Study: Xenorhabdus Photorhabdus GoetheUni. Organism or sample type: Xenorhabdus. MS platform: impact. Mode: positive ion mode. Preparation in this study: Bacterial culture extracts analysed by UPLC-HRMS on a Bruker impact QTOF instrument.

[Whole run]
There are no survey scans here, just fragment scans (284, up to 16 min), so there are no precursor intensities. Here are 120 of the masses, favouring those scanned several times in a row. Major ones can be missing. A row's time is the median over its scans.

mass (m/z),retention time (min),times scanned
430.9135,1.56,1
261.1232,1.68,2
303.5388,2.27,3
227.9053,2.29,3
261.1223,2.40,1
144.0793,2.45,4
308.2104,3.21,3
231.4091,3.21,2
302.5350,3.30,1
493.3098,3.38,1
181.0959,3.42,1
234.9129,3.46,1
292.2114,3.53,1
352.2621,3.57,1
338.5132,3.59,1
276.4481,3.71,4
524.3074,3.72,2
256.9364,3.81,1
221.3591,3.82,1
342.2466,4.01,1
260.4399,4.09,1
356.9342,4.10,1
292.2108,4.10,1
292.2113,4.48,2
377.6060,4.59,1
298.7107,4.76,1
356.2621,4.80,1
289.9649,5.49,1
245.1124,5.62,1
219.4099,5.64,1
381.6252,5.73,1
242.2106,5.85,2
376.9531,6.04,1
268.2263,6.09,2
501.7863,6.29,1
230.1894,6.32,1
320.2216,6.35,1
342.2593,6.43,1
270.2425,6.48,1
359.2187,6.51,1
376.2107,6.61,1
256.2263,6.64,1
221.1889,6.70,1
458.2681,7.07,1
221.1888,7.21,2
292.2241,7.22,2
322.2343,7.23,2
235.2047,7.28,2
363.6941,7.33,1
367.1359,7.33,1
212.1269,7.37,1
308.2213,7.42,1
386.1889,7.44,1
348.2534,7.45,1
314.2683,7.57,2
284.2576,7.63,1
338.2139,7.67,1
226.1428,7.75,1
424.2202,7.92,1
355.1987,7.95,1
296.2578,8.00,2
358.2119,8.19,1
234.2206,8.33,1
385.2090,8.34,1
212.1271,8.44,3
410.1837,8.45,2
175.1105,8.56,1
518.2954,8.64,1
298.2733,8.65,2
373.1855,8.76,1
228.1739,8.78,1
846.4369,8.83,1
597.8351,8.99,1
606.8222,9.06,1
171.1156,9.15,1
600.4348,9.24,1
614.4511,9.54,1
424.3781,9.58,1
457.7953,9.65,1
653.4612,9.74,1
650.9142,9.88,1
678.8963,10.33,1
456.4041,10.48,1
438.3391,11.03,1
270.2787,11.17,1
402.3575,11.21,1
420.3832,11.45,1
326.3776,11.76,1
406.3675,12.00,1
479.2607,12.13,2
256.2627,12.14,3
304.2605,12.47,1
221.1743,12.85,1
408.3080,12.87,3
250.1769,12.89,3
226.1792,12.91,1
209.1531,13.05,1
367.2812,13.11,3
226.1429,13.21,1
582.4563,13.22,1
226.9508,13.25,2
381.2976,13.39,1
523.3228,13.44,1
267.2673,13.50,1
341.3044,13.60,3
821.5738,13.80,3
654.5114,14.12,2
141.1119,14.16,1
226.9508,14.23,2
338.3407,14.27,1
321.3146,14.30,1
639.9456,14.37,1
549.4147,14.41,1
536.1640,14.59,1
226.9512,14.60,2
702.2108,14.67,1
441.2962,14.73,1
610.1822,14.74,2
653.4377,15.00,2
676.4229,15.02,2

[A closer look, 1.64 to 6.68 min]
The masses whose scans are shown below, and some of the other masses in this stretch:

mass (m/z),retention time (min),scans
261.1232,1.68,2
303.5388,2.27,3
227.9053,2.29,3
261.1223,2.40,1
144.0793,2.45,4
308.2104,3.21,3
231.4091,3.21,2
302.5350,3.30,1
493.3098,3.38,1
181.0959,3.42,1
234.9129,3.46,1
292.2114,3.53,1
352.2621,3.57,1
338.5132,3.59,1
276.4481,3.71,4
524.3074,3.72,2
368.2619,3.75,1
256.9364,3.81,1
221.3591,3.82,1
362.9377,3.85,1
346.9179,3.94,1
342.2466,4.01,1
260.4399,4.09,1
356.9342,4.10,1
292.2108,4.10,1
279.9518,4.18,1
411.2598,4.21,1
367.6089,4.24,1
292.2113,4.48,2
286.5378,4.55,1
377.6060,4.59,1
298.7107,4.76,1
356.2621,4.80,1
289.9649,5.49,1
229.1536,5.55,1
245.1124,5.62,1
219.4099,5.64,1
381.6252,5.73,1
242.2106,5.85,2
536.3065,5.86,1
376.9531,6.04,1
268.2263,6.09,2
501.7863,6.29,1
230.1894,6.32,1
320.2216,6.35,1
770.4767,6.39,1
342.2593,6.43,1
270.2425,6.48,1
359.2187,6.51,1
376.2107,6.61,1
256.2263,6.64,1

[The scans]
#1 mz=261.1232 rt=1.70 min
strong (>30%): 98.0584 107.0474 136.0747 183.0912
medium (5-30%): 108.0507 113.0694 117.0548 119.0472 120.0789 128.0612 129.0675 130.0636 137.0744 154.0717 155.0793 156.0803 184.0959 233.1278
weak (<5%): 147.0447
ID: Likely cyclo(tyrosyl-prolyl), O=C1NC(Cc2ccc(O)cc2)C(=O)N2CCCC12 or a close isomer (C14H16N2O3, [M+H]+).
Peak formulas, by exact mass: 98.0584: C5H8NO+; 107.0474: C7H7O+; 113.0694: C5H9N2O+; 117.0548: C5H9O3+; 119.0472: C8H7O+; 120.0789: C8H10N+; 129.0675: C10H9+; 130.0636: C9H8N+; 136.0747: C8H10NO+; 155.0793: C7H11N2O2+; 156.0803: C11H10N+; 183.0912: C12H11N2+; 233.1278: C13H17N2O2+

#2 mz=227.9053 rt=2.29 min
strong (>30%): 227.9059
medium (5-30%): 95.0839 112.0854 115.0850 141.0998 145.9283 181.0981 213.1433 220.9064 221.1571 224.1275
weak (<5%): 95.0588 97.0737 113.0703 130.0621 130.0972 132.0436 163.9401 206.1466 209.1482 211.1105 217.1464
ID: No confident formula. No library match.

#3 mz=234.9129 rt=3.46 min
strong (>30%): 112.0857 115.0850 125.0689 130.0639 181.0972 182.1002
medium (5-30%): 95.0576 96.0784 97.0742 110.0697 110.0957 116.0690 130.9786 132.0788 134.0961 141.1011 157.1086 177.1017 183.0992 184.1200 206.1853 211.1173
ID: No confident formula. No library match.

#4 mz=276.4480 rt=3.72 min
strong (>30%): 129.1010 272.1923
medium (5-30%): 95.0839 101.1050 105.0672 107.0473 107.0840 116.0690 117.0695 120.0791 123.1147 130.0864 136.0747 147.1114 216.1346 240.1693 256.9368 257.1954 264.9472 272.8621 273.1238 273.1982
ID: No confident formula. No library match.

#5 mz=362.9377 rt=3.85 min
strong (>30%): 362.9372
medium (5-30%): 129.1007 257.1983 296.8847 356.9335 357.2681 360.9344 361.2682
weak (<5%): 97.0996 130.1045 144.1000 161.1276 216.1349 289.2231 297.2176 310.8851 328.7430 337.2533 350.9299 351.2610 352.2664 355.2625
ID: Small ions: 97.0996 C7H13+. No confident formula. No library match.

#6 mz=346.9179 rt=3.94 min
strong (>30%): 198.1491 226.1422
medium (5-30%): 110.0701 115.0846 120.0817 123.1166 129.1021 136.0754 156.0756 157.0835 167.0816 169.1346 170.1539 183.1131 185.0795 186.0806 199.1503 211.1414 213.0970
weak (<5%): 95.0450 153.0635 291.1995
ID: Small ions: 123.1166 C9H15+, 115.0846 C5H11N2O+. No confident formula. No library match.

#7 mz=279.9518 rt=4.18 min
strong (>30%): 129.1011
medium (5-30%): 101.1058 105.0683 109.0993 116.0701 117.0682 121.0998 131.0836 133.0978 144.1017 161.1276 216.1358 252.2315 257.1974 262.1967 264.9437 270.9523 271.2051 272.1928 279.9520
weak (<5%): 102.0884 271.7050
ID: No confident formula. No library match.

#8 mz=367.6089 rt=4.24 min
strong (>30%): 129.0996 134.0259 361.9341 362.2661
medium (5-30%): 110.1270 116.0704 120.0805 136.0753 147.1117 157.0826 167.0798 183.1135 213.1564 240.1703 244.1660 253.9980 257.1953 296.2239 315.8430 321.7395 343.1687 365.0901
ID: Small ions: 116.0704 C5H10NO2+. No confident formula. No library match.

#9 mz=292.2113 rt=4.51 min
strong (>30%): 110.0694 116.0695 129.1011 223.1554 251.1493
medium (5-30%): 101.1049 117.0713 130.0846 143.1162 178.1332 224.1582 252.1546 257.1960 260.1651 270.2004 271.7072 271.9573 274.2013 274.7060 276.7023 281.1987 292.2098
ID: Neutral losses: H2O to 274.2013. Small ions: 116.0695 C5H10NO2+, 101.1049 C5H13N2+. Formula candidates: C15H26N5O+ 0.15. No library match.

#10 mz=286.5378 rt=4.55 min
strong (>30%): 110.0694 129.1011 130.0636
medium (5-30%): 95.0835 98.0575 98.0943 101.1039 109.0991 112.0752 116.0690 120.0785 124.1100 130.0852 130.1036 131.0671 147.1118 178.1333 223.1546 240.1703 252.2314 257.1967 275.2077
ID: No confident formula. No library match.

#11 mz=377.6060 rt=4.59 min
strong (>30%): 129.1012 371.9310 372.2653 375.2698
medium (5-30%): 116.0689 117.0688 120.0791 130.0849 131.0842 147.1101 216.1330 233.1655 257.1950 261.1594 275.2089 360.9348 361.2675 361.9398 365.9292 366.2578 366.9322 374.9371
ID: Small ions: 147.1101 C6H15N2O2+, 116.0689 C5H10NO2+. No confident formula. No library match.

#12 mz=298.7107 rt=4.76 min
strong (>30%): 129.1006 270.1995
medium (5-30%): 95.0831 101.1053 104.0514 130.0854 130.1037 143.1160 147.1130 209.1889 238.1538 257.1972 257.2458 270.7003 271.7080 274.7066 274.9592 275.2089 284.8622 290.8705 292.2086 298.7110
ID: No confident formula. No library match.

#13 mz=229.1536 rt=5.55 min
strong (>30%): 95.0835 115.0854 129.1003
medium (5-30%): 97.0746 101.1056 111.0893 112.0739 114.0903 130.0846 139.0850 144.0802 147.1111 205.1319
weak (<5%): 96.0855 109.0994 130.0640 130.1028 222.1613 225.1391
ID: Composition C11H21N2O3+; not identified further.
Peak formulas, by exact mass: 95.0835: C7H11+; 97.0746: C5H9N2+; 101.1056: C5H13N2+; 109.0994: C8H13+; 111.0893: C6H11N2+; 112.0739: C6H10NO+; 114.0903: C6H12NO+; 115.0854: C5H11N2O+; 130.0640: C9H8N+; 130.0846: C6H12NO2+; 139.0850: C7H11N2O+; 144.0802: C10H10N+; 147.1111: C6H15N2O2+

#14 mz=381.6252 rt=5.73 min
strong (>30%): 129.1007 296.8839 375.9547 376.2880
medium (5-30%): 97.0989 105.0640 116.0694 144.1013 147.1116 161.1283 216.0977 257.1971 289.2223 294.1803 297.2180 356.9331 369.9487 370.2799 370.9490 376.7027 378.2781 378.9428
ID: Small ions: 116.0694 C5H10NO2+, 97.0989 C7H13+. No confident formula. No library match.

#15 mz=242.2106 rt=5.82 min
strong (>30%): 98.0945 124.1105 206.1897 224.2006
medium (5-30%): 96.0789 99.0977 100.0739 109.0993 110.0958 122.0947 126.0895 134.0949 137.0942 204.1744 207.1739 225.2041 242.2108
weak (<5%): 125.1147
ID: Ion C14H28NO2+, likely [M+H]+ of C14H27NO2; structure open.
Peak formulas, by exact mass: 96.0789: C6H10N+; 98.0945: C6H12N+; 100.0739: C5H10NO+; 109.0993: C8H13+; 110.0958: C7H12N+; 122.0947: C8H12N+; 124.1105: C8H14N+; 126.0895: C7H12NO+; 206.1897: C14H24N+; 207.1739: C14H23O+; 224.2006: C14H26NO+; 242.2108: C14H28NO2+ (precursor)

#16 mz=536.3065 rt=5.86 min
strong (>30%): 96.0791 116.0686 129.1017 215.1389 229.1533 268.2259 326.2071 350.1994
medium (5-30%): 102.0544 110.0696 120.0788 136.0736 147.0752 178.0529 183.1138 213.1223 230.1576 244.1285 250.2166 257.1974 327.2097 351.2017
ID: Tentative composition C26H42N5O7+. A better scan would help confirm this.
Peak formulas, by exact mass: 96.0791: C6H10N+; 102.0544: C4H8NO2+; 110.0696: C5H8N3+; 116.0686: C5H10NO2+; 120.0788: C8H10N+; 136.0736: C8H10NO+; 147.0752: C5H11N2O3+; 183.1138: C14H15+; 213.1223: C10H17N2O3+; 229.1533: C11H21N2O3+; 250.2166: C16H28NO+; 268.2259: C16H30NO2+; 350.1994: C13H28N5O6+

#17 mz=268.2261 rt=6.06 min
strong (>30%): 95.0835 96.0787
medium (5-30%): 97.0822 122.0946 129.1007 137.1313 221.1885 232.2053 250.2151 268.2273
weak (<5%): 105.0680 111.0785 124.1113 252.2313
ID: Composition C16H30NO2+; not identified further.
Peak formulas, by exact mass: 95.0835: C7H11+; 96.0787: C6H10N+; 105.0680: C8H9+; 111.0785: C7H11O+; 122.0946: C8H12N+; 124.1113: C8H14N+; 137.1313: C10H17+; 221.1885: C15H25O+; 232.2053: C16H26N+; 250.2151: C16H28NO+; 268.2273: C16H30NO2+ (precursor)

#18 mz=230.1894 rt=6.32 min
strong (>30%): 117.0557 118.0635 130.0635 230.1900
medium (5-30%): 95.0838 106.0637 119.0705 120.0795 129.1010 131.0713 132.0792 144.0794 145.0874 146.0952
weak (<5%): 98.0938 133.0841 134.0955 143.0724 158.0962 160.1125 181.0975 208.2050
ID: Composition C16H24N+; not identified further.
Peak formulas, by exact mass: 95.0838: C7H11+; 98.0938: C6H12N+; 106.0637: C7H8N+; 118.0635: C8H8N+; 120.0795: C8H10N+; 130.0635: C9H8N+; 132.0792: C9H10N+; 134.0955: C9H12N+; 144.0794: C10H10N+; 146.0952: C10H12N+; 158.0962: C11H12N+; 230.1900: C16H24N+ (precursor)

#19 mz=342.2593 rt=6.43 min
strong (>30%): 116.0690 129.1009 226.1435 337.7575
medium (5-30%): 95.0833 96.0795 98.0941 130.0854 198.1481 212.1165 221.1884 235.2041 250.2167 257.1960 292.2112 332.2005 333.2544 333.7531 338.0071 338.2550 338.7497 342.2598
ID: Small ions: 116.0690 C5H10NO2+, 98.0941 C6H12N+. No confident formula. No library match.

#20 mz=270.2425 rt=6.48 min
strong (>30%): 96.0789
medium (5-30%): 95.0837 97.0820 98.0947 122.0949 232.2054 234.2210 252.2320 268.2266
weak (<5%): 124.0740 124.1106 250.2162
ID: Ion C16H32NO2+, likely [M+H]+ of C16H31NO2; structure open.
Peak formulas, by exact mass: 95.0837: C7H11+; 96.0789: C6H10N+; 98.0947: C6H12N+; 122.0949: C8H12N+; 124.0740: C7H10NO+; 124.1106: C8H14N+; 234.2210: C16H28N+; 252.2320: C16H30NO+

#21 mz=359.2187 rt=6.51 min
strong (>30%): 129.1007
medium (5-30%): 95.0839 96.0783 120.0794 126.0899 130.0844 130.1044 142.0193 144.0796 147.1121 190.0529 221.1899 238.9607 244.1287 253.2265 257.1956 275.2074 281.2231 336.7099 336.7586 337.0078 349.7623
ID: No confident formula. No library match.

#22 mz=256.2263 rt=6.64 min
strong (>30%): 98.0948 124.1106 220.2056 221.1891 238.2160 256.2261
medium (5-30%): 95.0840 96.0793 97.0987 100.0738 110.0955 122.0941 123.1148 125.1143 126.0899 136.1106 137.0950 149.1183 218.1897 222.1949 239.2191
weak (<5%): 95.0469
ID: Ion C15H30NO2+, likely [M+H]+ of C15H29NO2; structure open.
Peak formulas, by exact mass: 95.0469: C6H7O+; 95.0840: C7H11+; 96.0793: C6H10N+; 97.0987: C7H13+; 98.0948: C6H12N+; 100.0738: C5H10NO+; 110.0955: C7H12N+; 122.0941: C8H12N+; 123.1148: C9H15+; 124.1106: C8H14N+; 126.0899: C7H12NO+; 136.1106: C9H14N+; 137.0950: C9H13O+; 220.2056: C15H26N+; 221.1891: C15H25O+; 238.2160: C15H28NO+; 256.2261: C15H30NO2+ (precursor)

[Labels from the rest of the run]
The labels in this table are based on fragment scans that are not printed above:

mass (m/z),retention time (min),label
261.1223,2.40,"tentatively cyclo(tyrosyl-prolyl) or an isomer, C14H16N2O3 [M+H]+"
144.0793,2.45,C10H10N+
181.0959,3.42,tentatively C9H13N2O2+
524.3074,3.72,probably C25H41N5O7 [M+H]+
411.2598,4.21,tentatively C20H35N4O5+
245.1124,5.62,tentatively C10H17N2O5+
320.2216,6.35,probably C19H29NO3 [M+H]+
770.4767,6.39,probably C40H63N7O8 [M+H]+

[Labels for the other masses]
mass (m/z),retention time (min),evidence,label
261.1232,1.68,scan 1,"likely cyclo(tyrosyl-prolyl) or an isomer, C14H16N2O3 [M+H]+"
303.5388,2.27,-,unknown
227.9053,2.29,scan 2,unknown
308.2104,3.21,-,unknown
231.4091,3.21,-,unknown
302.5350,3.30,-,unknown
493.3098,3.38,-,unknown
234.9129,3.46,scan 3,unknown
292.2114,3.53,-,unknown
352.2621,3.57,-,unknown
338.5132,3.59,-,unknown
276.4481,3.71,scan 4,unknown
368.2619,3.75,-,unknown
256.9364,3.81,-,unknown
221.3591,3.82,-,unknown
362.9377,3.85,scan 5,unknown
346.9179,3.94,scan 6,unknown
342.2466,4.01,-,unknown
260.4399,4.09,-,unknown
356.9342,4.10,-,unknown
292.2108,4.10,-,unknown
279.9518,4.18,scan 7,unknown
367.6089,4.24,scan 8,unknown
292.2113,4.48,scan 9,unknown
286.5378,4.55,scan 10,unknown
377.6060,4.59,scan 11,unknown
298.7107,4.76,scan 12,unknown
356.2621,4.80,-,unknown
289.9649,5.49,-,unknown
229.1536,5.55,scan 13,C11H21N2O3+
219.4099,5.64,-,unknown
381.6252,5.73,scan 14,unknown
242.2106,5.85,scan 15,probably C14H27NO2 [M+H]+
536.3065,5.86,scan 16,tentatively C26H42N5O7+
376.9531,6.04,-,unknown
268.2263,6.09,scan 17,C16H30NO2+
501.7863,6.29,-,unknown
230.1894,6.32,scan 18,C16H24N+
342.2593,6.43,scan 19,unknown
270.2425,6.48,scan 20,probably C16H31NO2 [M+H]+
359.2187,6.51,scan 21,unknown
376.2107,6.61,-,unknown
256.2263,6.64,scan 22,probably C15H29NO2 [M+H]+